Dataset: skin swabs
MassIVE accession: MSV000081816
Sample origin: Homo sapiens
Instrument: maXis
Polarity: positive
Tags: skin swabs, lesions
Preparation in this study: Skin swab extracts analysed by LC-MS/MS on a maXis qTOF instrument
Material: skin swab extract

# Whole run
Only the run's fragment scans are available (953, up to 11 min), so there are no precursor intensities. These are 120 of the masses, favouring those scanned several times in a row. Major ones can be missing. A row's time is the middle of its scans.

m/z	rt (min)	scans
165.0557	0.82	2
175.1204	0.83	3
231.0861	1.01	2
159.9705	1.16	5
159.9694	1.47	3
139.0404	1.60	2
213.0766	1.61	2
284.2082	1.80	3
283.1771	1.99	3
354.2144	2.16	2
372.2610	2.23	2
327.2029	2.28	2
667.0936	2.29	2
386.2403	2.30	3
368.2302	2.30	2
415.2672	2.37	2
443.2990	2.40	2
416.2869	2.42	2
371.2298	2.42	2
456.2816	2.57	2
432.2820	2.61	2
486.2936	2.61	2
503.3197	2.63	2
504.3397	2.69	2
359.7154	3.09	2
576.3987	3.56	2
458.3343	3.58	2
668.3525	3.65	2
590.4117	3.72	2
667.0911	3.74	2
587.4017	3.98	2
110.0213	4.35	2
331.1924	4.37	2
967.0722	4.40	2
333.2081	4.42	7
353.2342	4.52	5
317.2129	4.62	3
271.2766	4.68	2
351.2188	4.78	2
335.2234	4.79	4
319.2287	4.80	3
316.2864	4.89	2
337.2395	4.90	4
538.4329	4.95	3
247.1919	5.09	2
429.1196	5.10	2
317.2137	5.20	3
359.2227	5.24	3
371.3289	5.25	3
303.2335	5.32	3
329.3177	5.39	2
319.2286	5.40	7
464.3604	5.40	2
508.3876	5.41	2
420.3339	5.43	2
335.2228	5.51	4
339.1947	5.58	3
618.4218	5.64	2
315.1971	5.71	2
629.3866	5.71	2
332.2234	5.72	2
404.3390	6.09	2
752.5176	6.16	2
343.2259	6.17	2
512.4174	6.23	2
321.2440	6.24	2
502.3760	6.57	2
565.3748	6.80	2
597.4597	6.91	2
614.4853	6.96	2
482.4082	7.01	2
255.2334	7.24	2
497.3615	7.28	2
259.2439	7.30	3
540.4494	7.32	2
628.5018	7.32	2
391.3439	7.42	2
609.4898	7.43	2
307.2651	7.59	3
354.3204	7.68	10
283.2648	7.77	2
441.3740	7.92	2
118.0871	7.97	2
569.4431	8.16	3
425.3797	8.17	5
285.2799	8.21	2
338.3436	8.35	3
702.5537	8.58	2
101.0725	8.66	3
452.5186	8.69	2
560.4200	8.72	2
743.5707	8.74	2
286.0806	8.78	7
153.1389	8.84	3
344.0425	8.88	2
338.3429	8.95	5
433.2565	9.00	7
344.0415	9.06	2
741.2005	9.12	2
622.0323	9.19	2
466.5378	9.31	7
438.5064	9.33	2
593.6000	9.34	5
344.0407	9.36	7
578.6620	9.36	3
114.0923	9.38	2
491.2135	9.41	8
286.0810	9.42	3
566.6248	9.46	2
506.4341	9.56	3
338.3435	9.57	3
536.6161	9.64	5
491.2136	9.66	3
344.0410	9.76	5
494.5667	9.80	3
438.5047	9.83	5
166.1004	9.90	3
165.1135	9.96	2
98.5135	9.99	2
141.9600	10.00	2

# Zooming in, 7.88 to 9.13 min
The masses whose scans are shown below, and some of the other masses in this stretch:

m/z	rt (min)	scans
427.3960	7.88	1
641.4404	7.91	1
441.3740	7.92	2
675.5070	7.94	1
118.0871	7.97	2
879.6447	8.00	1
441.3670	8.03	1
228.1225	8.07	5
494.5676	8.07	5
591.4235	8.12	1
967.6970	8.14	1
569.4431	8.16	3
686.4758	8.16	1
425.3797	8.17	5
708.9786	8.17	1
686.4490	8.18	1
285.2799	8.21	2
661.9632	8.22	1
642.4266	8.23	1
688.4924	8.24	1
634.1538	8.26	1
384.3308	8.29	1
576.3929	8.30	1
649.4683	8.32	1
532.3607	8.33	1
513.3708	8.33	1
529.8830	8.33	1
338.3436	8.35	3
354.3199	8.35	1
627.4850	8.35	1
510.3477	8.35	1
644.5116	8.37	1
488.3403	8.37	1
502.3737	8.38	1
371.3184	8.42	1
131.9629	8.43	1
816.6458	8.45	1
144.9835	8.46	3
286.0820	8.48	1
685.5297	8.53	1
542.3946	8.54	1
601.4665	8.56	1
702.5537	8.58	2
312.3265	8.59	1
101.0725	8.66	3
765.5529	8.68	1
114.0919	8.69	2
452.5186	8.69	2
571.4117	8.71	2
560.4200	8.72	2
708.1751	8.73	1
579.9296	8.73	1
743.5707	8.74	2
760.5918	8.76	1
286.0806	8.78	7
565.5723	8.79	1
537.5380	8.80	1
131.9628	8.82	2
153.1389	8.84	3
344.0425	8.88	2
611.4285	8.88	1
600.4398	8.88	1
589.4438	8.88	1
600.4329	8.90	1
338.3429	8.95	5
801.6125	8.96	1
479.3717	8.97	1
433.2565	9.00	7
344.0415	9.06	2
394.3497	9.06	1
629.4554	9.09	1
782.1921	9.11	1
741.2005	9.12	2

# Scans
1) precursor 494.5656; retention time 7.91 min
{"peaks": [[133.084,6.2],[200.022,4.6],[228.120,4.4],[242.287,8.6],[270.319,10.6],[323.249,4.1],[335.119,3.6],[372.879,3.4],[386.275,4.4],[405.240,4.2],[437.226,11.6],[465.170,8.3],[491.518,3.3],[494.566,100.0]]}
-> Best ion formula, uncertain: C34H72N+. This scan alone may not settle the call.

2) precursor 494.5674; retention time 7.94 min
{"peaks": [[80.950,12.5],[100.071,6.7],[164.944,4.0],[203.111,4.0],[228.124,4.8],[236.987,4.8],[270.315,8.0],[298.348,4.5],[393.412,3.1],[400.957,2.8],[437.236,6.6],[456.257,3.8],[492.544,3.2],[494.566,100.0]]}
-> Best ion formula, uncertain: C34H72N+. This scan alone may not settle the call.

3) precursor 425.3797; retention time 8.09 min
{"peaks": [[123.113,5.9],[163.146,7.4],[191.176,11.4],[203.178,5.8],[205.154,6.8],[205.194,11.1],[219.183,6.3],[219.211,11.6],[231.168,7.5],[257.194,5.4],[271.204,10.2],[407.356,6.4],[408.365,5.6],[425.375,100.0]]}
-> Fragments: 219.211 C16H27+, 205.194 C15H25+. Best ion formula, uncertain: C30H49O+.

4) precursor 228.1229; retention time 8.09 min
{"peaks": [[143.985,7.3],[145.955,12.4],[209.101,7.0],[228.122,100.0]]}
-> Composition C9H19NNaO4+; not identified further. Another ion of the same compound would help confirm this.

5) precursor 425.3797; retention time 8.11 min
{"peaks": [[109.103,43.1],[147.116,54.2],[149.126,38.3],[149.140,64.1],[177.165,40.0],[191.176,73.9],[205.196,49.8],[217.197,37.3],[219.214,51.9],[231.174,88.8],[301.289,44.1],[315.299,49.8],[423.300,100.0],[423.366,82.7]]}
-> Small ions: 149.140 C5H17N4O+, 109.103 C8H13+. No formula scored well. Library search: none.

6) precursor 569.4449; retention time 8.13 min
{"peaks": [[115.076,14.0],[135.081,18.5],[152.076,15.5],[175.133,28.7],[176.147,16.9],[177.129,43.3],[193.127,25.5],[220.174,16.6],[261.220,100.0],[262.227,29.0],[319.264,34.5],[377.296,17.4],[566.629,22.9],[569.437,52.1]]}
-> No formula scored well. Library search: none.

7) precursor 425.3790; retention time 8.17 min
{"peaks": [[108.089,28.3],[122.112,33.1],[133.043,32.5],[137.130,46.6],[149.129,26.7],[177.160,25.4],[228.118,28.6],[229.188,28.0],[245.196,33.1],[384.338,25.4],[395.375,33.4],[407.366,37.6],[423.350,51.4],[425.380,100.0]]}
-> Precursor loses H2O to 407.366. Composition C30H49O+; not identified further. This scan alone may not settle the call. Some main peaks are unassigned, so the spectrum may be mixed.

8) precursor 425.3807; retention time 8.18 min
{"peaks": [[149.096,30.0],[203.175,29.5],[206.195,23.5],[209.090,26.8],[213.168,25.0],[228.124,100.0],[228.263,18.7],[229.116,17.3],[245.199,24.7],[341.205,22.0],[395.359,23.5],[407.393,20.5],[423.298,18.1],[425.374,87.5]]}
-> Best ion formula, uncertain: C30H49O+. This scan alone may not settle the call.

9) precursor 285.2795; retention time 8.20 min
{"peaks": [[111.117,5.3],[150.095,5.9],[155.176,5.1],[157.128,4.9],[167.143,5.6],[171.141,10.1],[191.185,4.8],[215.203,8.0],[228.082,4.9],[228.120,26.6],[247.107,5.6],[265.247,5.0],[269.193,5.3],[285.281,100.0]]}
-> Best ion formula, uncertain: C18H37O2+. This scan alone may not settle the call.

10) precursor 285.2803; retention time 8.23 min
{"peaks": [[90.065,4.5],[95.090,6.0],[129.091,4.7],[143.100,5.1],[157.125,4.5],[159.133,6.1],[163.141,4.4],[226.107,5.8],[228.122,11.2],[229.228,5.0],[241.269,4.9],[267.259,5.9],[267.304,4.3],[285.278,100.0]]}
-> Composition C18H37O2+; not identified further. This scan alone may not settle the call.

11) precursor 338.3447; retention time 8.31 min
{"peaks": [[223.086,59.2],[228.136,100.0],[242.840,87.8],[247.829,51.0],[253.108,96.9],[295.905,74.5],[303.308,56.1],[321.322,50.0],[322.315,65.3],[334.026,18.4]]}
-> Precursor loses H2O + NH3 to 303.308. Best ion formula, uncertain: C22H44NO+. This scan alone may not settle the call. Some main peaks are unassigned, so the spectrum may be mixed.

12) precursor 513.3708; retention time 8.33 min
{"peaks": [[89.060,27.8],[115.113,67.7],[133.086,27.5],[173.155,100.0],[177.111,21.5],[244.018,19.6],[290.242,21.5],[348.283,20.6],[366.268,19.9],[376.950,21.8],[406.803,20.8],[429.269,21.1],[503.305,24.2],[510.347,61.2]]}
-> Small ions: 173.155 C10H21O2+, 89.060 C4H9O2+. Commonly read as 89.060 (polyethylene glycol unit), though other structures fit. No formula scored well. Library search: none.

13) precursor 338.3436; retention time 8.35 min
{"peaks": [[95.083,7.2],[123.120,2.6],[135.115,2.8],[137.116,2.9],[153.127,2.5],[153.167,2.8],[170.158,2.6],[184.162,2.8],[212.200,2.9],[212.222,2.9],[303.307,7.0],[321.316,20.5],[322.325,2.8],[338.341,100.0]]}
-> Precursor loses NH3 to 321.316, H2O + NH3 to 303.307. Fragments: 321.316 C22H41O+, 303.307 C22H39+. Tentatively the lipid FA 22:1 amide (C22H43NO, [M+H]+).

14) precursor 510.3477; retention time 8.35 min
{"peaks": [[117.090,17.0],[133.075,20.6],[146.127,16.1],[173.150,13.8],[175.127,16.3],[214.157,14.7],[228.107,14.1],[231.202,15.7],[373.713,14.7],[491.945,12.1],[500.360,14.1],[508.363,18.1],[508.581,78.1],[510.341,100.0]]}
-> Small ions: 146.127 C6H16N3O+. No formula scored well. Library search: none.

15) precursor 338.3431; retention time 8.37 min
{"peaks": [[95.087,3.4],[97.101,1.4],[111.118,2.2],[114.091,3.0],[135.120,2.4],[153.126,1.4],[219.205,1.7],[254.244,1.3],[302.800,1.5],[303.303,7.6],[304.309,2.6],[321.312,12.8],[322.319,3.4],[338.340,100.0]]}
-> Likely the lipid FA 22:1 amide (C22H43NO, [M+H]+).

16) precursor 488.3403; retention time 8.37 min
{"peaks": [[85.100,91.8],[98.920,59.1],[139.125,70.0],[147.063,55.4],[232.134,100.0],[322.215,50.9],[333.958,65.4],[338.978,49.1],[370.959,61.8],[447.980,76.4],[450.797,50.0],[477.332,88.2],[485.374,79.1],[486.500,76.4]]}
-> Small ions: 139.125 C8H15N2+, 85.100 C6H13+. No formula scored well. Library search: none.

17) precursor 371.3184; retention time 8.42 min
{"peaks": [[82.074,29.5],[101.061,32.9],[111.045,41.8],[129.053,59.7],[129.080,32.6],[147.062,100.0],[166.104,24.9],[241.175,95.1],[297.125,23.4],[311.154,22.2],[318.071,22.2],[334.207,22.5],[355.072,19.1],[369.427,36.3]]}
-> Best ion formula, uncertain: C22H43O4+. This scan alone may not settle the call. Some main peaks are unassigned, so the spectrum may be mixed.

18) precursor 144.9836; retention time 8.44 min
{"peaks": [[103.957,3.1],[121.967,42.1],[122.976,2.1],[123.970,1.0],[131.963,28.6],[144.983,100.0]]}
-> Best ion formula, uncertain: C5H2N2NaS+. This scan alone may not settle the call.

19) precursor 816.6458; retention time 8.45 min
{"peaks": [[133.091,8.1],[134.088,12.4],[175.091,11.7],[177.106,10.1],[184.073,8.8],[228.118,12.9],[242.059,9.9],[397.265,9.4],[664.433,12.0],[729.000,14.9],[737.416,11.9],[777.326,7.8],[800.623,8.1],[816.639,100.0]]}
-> Level 3: PC 38:1 | C46H90NO8P | [M+H]+. Sum composition; the individual chains are not resolved.

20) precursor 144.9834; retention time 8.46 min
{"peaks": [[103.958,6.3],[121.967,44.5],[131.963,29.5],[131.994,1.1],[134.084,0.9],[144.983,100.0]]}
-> Probably not a sample metabolite as such: chromium adduct ion, CrC2H7NO3+.

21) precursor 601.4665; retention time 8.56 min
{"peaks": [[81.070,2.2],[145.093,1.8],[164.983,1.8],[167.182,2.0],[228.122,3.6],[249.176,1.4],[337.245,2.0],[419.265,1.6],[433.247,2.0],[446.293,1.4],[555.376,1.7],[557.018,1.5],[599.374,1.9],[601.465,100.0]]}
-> Composition C32H66NaO8+; not identified further. Another ion of the same compound would help confirm this.

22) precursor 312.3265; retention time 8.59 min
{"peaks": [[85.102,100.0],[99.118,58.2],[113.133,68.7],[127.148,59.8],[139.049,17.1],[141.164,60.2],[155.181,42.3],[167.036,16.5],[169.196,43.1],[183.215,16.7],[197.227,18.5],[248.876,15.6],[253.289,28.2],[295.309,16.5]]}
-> Composition C20H42NO+; not identified further.

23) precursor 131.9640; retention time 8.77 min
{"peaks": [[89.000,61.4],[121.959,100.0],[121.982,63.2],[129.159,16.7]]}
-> Likely inorganic or metal-containing ion. This scan alone may not settle the call.

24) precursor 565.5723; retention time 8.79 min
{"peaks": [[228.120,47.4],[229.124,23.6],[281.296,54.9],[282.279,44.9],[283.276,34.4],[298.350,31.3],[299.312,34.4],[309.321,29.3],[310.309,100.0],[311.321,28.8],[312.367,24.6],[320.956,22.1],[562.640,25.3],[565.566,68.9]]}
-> Composition C36H73N2O2+; not identified further. This scan alone may not settle the call.

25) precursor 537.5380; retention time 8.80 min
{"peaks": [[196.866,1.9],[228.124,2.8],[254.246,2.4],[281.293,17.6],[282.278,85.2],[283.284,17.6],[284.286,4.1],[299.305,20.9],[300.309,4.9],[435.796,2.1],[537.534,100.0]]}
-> Tentatively N-[2-(hexadecanoylamino)ethyl]hexadecanamide, CCCCCCCCCCCCCCCC(=O)NCCNC(=O)CCCCCCCCCCCCCCC or a related isomer (C34H68N2O2, [M+H]+). Likely class: Fatty Acyls.

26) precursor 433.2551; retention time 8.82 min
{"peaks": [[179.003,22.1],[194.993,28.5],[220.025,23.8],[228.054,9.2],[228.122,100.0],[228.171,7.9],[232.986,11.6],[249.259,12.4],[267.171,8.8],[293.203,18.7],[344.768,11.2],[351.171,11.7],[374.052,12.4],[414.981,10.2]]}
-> Best ion formula, uncertain: C18H38N2NaO8+. Another ion of the same compound would help confirm this.

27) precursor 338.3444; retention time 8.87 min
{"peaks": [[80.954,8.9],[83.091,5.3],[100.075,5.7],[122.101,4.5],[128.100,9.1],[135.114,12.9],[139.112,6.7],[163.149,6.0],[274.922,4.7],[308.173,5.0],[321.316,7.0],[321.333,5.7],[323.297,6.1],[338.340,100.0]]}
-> Precursor loses NH3 to 321.316. Best ion formula, uncertain: C22H44NO+. This scan alone may not settle the call.

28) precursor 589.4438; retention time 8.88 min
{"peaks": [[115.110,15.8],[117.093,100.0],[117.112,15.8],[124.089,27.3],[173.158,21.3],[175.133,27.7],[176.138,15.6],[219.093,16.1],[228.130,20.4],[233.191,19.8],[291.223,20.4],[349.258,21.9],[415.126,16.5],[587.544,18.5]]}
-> Small ions: 117.112 C4H13N4+. No formula scored well. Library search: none.

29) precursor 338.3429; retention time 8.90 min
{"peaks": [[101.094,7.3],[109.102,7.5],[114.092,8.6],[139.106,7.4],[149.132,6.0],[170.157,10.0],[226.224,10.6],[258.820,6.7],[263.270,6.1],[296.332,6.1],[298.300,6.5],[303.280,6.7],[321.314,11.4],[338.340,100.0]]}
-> Precursor loses NH3 to 321.314, C2H2O to 296.332. Best ion formula, uncertain: C22H44NO+. This scan alone may not settle the call.

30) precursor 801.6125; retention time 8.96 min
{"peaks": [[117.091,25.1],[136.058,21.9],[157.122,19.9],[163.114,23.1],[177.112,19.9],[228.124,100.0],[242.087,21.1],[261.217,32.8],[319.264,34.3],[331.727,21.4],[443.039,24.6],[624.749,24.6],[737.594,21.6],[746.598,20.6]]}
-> Precursor loses CH2O2 + H2O to 737.594. Best ion formula, uncertain: C44H86N2O8P+. Another ion of the same compound would help confirm this.

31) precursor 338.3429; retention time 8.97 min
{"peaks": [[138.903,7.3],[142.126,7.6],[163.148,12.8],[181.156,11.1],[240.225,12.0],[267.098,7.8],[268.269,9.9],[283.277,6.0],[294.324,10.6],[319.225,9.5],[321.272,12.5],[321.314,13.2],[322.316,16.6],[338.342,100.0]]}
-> Precursor loses NH3 to 321.314. Best ion formula, uncertain: C22H44NO+. This scan alone may not settle the call.

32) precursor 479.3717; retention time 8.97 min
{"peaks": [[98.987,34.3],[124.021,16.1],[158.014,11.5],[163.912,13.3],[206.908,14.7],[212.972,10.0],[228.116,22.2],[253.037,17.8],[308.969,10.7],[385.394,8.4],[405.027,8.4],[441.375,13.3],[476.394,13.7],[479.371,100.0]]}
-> Composition C27H52NaO5+; not identified further. Another ion of the same compound would help confirm this.

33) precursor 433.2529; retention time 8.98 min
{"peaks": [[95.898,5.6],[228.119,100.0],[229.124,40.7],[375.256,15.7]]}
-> Tentatively Dexpanthenol, CC(C)(CO)C(O)C(=O)NCCCO or a related isomer (C9H19NO4, [2M+Na]+). Another ion of the same compound would help confirm this.

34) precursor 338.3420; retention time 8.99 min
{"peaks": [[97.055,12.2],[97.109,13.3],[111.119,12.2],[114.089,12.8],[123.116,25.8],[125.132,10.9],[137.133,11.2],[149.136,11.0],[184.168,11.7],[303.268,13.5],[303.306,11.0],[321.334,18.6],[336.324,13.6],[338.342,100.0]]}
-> Precursor loses H2O + NH3 to 303.306. Best ion formula, uncertain: C22H44NO+.

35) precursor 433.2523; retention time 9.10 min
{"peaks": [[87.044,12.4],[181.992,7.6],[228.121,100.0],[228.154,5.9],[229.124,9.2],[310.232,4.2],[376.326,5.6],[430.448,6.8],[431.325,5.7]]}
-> Tentatively Dexpanthenol, CC(C)(CO)C(O)C(=O)NCCCO (C9H19NO4, [2M+Na]+). Another ion of the same compound would help confirm this.

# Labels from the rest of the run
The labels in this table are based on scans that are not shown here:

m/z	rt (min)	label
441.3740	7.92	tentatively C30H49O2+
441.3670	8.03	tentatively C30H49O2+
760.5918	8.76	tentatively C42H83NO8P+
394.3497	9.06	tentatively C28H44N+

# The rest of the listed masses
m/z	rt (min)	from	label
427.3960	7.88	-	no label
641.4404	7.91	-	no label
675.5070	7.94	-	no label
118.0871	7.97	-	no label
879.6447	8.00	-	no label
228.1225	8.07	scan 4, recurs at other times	probably C9H19NNaO4+ (perhaps background, or a peak's tail)
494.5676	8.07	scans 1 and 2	tentatively C34H72N+
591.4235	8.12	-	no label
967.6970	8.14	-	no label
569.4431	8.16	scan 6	no label
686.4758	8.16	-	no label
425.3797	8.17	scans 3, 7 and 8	tentatively C30H49O+
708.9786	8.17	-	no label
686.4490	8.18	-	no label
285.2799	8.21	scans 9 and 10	tentatively C18H37O2+
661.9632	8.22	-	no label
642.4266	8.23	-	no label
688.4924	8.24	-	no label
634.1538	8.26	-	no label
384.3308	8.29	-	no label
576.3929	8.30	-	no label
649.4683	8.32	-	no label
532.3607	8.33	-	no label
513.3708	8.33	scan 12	no label
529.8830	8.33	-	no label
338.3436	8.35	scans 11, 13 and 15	likely FA 22:1 amide, C22H43NO [M+H]+, usually a lab contaminant
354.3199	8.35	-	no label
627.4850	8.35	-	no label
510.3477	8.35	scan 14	no label
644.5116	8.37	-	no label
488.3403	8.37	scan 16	no label
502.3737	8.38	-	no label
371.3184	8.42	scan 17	tentatively C22H43O4+ (the spectrum may be mixed)
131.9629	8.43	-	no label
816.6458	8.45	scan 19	PC 38:1, C46H90NO8P [M+H]+
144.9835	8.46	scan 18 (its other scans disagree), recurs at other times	tentatively C5H2N2NaS+ (perhaps background, or a peak's tail)
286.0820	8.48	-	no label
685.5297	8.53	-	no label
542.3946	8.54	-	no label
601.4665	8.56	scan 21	probably C32H66NaO8+
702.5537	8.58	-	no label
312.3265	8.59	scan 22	C20H42NO+
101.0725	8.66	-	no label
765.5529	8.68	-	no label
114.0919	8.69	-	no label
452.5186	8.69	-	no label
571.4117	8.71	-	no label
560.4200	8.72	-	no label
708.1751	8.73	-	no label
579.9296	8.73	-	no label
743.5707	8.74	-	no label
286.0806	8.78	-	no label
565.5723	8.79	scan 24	probably C36H73N2O2+
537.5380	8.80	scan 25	tentatively N-[2-(hexadecanoylamino)ethyl]hexadecanamide or an isomer, C34H68N2O2 [M+H]+, usually a lab contaminant
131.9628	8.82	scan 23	probably an inorganic or metal-containing ion
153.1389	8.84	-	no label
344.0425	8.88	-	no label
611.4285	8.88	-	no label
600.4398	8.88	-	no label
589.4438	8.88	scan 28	no label
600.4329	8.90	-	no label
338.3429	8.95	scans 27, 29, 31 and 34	tentatively C22H44NO+
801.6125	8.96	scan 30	tentatively C44H86N2O8P+
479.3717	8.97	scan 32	probably C27H52NaO5+
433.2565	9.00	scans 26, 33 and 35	tentatively Dexpanthenol or an isomer, C9H19NO4 [2M+Na]+
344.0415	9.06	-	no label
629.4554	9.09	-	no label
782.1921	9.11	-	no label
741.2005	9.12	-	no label